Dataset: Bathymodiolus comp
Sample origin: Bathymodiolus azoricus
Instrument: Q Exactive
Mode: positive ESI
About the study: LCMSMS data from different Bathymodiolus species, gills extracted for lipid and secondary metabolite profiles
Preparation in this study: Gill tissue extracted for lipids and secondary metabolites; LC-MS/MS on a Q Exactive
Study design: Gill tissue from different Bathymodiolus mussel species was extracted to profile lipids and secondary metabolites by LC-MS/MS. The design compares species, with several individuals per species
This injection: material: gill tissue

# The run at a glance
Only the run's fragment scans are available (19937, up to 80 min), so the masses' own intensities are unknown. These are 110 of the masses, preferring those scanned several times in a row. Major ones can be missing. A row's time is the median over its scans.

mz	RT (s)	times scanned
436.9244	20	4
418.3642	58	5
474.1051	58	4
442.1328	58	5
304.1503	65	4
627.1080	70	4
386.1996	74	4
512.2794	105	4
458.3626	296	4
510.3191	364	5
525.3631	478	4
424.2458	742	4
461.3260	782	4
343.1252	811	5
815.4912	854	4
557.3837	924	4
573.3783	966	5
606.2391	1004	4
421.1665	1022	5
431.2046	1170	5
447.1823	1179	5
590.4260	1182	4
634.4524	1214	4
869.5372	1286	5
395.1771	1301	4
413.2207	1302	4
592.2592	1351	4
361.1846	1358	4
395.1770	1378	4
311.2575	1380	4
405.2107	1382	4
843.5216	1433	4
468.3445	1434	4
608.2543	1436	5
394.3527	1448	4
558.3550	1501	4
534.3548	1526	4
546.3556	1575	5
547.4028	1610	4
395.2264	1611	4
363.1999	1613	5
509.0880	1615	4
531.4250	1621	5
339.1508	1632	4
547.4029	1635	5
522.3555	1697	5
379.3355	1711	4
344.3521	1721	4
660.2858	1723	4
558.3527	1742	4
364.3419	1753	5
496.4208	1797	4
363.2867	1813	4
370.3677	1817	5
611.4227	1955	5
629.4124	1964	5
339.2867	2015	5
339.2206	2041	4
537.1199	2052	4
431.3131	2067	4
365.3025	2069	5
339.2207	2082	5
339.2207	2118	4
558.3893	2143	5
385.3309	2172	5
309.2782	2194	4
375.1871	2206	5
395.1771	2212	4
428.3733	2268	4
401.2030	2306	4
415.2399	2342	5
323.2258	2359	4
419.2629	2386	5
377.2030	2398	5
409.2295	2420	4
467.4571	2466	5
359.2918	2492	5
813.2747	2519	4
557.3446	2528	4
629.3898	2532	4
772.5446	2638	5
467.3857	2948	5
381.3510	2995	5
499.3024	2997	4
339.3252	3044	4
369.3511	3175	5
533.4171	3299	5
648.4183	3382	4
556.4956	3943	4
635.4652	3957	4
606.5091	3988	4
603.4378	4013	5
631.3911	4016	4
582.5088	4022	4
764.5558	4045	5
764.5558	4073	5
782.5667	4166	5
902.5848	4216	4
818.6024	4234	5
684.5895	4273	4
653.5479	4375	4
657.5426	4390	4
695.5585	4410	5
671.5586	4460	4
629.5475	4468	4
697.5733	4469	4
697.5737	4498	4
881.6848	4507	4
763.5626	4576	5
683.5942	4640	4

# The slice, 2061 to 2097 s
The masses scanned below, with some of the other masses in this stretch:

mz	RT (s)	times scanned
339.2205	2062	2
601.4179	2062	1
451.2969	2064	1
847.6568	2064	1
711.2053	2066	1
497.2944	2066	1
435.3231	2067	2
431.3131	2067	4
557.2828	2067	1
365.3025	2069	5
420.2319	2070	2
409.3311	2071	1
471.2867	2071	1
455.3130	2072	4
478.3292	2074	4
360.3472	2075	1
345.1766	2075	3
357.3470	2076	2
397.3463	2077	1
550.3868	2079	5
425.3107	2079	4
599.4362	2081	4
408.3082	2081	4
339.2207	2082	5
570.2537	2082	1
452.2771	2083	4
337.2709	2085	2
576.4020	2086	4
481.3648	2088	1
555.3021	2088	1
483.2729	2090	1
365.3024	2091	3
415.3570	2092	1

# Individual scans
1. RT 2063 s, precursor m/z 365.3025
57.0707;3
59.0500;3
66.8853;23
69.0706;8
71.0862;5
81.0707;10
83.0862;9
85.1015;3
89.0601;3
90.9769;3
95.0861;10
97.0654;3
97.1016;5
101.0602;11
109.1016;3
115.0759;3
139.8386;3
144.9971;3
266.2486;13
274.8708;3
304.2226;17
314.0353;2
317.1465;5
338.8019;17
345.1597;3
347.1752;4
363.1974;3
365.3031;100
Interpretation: Fragments: 101.0602 C5H9O2+, 95.0861 C7H11+. Best ion formula, uncertain: C21H42NaO3+.

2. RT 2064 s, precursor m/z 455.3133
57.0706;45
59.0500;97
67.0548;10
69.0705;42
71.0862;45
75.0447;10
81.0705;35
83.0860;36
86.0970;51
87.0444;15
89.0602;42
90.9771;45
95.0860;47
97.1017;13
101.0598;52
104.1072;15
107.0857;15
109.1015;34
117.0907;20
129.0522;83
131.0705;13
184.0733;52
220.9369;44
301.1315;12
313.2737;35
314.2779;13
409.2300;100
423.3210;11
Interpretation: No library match. Formula: undetermined. Low-mass fragments fit 101.0598 C5H9O2+, 95.0860 C7H11+, 86.0970 C5H12N+, 71.0862 C5H11+, 57.0706 C4H9+.

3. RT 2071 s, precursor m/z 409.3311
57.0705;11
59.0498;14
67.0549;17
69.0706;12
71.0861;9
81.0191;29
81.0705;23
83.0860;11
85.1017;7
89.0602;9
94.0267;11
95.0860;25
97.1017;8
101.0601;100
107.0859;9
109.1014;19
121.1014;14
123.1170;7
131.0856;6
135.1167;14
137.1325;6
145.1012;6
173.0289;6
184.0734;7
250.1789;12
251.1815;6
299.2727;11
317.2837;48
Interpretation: Assigned ions: 317.2837 C22H37O+, 101.0601 C5H9O2+, 95.0860 C7H11+, 81.0705 C6H9+. Ion formula C25H45O4+; adduct and structure open. Confidence 1.00.

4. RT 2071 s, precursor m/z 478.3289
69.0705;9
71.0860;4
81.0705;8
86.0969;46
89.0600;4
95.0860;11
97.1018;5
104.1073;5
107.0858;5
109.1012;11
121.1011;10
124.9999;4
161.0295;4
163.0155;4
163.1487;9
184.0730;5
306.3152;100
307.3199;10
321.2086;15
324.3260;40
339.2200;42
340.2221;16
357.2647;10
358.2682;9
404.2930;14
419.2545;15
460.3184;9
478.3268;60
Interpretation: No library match. Formula: undetermined. Low-mass fragments fit 121.1011 C9H13+, 109.1012 C8H13+, 95.0860 C7H11+, 86.0969 C5H12N+, 69.0705 C5H9+.

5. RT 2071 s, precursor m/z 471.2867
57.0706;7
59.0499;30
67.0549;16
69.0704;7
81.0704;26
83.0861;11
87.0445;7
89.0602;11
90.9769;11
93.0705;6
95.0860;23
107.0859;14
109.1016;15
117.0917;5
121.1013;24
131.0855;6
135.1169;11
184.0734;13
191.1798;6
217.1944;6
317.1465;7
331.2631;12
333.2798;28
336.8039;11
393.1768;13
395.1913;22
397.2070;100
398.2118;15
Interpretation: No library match. Formula: undetermined. Low-mass fragments fit 121.1013 C9H13+, 95.0860 C7H11+, 81.0704 C6H9+, 67.0549 C5H7+, 59.0499 C3H7O+.

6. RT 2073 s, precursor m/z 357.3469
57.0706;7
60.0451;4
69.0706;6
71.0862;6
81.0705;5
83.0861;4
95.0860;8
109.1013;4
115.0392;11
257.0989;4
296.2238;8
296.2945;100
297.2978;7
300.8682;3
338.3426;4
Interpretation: Best ion formula, uncertain: C21H45N2O2+. This spectrum alone may not be enough to confirm it. Confidence 0.56.
Possible structures for C21H44N2O2 [M+H]+ (probability): 3-(hexadecanoylamino)-N,N-dimethylpropan-1-amine oxide, CCCCCCCCCCCCCCCC(=O)NCCC[N+](C)(C)[O-] (0.26); other (0.74)

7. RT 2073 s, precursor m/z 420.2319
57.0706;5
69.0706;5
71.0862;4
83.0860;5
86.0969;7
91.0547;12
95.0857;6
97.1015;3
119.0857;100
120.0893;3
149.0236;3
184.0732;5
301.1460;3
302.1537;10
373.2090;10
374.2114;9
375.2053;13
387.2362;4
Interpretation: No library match. Formula: undetermined. Low-mass fragments fit 119.0857 C9H11+, 95.0857 C7H11+, 91.0547 C7H7+, 86.0969 C5H12N+.

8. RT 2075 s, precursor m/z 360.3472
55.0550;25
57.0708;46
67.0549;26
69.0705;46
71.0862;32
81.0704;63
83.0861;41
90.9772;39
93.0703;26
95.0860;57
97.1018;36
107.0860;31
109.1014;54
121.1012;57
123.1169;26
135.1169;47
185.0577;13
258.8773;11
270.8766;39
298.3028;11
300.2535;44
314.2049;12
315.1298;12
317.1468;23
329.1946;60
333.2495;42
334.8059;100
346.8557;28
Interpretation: Best ion formula, uncertain: C21H46NO3+. Confidence 0.52.
Possible structures for C21H42O3 [M+NH4]+ (probability): Propylene glycol monostearate, CCCCCCCCCCCCCCCCCC(=O)OCC(C)O (0.21); other (0.79)

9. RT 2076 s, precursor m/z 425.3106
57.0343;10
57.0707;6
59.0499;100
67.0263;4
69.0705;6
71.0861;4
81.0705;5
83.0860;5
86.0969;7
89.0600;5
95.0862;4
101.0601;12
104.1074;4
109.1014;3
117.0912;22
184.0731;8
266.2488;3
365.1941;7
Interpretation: Assigned product ions: 117.0912 C6H13O2+, 59.0499 C3H7O+. [M+H]+ of C21H44O8; best candidate, uncertain: PPG (7), CC(O)COC(C)COC(C)COC(C)COC(C)COC(C)COC(C)CO. Confidence 0.69. Class: Organooxygen compounds.
Possible structures for C21H44O8 [M+H]+ (probability): PPG (7), CC(O)COC(C)COC(C)COC(C)COC(C)COC(C)COC(C)CO (0.69); other (0.31)

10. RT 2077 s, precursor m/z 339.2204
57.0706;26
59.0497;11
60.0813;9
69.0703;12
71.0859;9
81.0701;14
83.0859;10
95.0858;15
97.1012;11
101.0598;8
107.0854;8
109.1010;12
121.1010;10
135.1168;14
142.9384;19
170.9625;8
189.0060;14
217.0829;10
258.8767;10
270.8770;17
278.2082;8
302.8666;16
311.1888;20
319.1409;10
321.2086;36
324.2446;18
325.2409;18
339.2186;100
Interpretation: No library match. Formula: undetermined. Low-mass fragments fit 135.1168 C10H15+, 95.0858 C7H11+, 81.0701 C6H9+, 69.0703 C5H9+, 57.0706 C4H9+.

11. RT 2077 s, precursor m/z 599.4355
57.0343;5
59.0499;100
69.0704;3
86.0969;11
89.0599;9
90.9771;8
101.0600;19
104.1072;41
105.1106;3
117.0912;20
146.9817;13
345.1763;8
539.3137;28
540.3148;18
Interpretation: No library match. Formula: undetermined. Low-mass fragments fit 117.0912 C6H13O2+, 104.1072 C5H14NO+, 101.0600 C5H9O2+, 86.0969 C5H12N+, 59.0499 C3H7O+. Possible markers: 104.1072 (choline).

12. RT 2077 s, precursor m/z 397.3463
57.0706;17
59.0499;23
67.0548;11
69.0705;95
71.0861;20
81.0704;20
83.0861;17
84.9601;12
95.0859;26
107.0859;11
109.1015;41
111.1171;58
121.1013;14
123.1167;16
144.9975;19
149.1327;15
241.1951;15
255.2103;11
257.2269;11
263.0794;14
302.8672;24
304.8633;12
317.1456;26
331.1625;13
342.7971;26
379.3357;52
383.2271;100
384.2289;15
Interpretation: C28H45O+; most likely C28H44O as [M+H]+. No structure assigned. Confidence 0.74.
Possible structures for C28H44O [M+H]+ (probability): Ergosterol, CC(C)C(C)C=CC(C)C1CCC2C3=CC=C4CC(O)CCC4(C)C3CCC21C (0.07); C=C(CCC(C=O)C1CCC2C3=CCC4CCCCC4(C)C3CCC21C)C(C)C (0.06); Vitamin D2, C=C1CCC(O)CC1=CC=C1CCCC2(C)C1CCC2C(C)C=CC(C)C(C)C (0.05); other (0.82)

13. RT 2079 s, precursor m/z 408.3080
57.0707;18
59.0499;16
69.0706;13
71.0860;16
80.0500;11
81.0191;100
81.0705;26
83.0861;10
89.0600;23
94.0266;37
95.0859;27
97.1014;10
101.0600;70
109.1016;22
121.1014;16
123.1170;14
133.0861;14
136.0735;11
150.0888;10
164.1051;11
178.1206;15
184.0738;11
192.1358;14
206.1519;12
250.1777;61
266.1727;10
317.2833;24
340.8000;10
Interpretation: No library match. Formula: undetermined. Low-mass fragments fit 109.1016 C8H13+, 101.0600 C5H9O2+, 95.0859 C7H11+, 89.0600 C4H9O2+, 81.0705 C6H9+. Possible markers: 89.0600 (polyethylene glycol unit).

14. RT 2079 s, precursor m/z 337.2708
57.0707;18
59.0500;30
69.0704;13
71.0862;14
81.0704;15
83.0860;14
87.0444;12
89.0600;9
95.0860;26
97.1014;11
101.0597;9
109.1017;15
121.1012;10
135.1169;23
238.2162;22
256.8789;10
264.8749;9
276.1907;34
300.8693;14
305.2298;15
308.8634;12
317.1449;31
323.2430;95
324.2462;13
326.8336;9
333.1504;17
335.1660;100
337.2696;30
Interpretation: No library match. Formula: undetermined. Low-mass fragments fit 135.1169 C10H15+, 109.1017 C8H13+, 95.0860 C7H11+, 81.0704 C6H9+, 71.0862 C5H11+.

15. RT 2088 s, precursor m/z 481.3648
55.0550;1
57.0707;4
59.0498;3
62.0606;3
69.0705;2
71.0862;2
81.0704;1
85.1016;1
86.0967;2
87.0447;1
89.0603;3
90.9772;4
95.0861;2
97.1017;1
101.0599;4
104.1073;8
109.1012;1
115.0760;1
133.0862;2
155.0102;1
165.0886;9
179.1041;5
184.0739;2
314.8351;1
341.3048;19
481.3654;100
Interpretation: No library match. Formula: undetermined. Low-mass fragments fit 104.1073 C5H14NO+, 101.0599 C5H9O2+, 89.0603 C4H9O2+, 62.0606 C2H8NO+, 59.0498 C3H7O+. Possible markers: 104.1073 (choline), 89.0603 (polyethylene glycol unit).

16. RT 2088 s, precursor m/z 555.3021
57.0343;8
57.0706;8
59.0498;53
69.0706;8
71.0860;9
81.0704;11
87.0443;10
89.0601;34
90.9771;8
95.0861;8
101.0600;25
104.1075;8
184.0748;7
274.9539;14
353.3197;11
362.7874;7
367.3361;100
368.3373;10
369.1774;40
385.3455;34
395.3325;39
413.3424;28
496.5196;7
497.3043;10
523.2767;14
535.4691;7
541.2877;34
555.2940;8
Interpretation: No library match. Formula: undetermined. Precursor loses CH4O to 523.2767. Low-mass fragments fit 101.0600 C5H9O2+, 89.0601 C4H9O2+, 87.0443 C4H7O2+, 81.0704 C6H9+, 59.0498 C3H7O+. Possible markers: 89.0601 (polyethylene glycol unit).

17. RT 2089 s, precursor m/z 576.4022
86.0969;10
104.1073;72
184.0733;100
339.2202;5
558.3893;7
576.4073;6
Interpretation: Assigned product ions: 184.0733 C5H15NO4P+, 104.1073 C5H14NO+, 86.0969 C5H12N+. Level 3: LPC 22:2 | C30H58NO7P | [M+H]+. The chain is known only by its carbons and double bonds.

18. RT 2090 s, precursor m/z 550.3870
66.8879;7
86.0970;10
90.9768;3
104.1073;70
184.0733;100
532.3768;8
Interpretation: Peaks explained: 532.3768 C28H55NO6P+, 184.0733 C5H15NO4P+, 104.1073 C5H14NO+, 86.0970 C5H12N+. [M+H]+ of LPC 20:1, C28H56NO7P (rule-based lipid annotation).

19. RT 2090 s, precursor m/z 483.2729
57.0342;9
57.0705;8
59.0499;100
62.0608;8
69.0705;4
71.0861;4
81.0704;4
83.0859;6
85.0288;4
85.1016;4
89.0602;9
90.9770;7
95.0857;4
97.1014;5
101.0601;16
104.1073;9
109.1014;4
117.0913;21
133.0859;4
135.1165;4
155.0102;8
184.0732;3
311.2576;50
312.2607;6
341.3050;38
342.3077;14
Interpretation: Fragments: 341.3050 C21H41O3+, 117.0913 C6H13O2+, 101.0601 C5H9O2+, 59.0499 C3H7O+. C22H44O9P+; most likely C22H43O9P as [M+H]+. No structure assigned. Confidence 0.95.

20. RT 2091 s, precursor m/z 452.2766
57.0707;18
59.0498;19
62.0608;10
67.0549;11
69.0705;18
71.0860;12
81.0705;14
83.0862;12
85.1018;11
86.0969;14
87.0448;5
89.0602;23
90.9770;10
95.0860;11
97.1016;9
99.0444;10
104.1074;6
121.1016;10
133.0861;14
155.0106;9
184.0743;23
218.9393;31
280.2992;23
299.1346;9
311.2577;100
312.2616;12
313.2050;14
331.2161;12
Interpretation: Assigned ions: 184.0743 C5H15NO4P+, 89.0602 C4H9O2+, 69.0705 C5H9+, 59.0498 C3H7O+. Ion formula C21H43NO7P+; adduct and structure open. Confidence 0.99.

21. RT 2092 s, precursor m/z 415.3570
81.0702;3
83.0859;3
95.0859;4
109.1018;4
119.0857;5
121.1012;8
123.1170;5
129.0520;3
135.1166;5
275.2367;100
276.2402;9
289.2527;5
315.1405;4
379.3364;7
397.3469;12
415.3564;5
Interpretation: Fragments: 397.3469 C28H45O+, 379.3364 C28H43+, 289.2527 C20H33O+, 275.2367 C19H31O+, 135.1166 C10H15+, 121.1012 C9H13+. C28H47O2+; most likely C28H46O2 as [M+H]+. No structure assigned. Confidence 0.87.

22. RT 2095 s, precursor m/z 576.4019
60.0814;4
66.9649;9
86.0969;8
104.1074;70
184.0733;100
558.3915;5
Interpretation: Fragment formulas: 558.3915 C30H57NO6P+, 184.0733 C5H15NO4P+, 104.1074 C5H14NO+, 86.0969 C5H12N+. lysophosphatidylcholine; LPC 22:2; C30H58NO7P; [M+H]+. The chain is known only by its carbons and double bonds.

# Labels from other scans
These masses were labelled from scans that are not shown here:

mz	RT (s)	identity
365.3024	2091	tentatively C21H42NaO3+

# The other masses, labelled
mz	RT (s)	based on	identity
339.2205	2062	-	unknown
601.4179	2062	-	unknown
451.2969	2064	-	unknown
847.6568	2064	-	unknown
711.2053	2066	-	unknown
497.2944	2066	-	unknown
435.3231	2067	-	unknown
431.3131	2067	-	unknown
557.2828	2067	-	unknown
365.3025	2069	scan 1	tentatively C21H42NaO3+
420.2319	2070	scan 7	unknown
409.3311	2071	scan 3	C25H45O4+
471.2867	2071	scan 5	unknown
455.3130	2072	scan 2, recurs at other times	unknown (perhaps background, or a peak's tail)
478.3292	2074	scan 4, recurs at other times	unknown (perhaps background, or a peak's tail)
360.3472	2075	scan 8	tentatively C21H46NO3+
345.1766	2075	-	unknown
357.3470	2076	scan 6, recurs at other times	tentatively C21H45N2O2+ (perhaps background, or a peak's tail)
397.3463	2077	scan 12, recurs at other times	probably C28H44O [M+H]+ (perhaps background, or a peak's tail)
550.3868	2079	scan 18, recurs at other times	LPC 20:1, C28H56NO7P [M+H]+ (perhaps background, or a peak's tail)
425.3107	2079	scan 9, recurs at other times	tentatively PPG (7), C21H44O8 [M+H]+, usually a lab contaminant (perhaps background, or a peak's tail)
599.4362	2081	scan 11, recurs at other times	unknown (perhaps background, or a peak's tail)
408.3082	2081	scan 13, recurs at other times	unknown (perhaps background, or a peak's tail)
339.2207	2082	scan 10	unknown
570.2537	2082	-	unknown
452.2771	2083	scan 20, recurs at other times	C21H43NO7P+ (perhaps background, or a peak's tail)
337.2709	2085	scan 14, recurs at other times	unknown (perhaps background, or a peak's tail)
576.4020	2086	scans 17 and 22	LPC 22:2, C30H58NO7P [M+H]+
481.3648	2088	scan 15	unknown
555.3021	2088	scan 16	unknown
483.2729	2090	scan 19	probably C22H43O9P [M+H]+
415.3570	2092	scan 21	probably C28H46O2 [M+H]+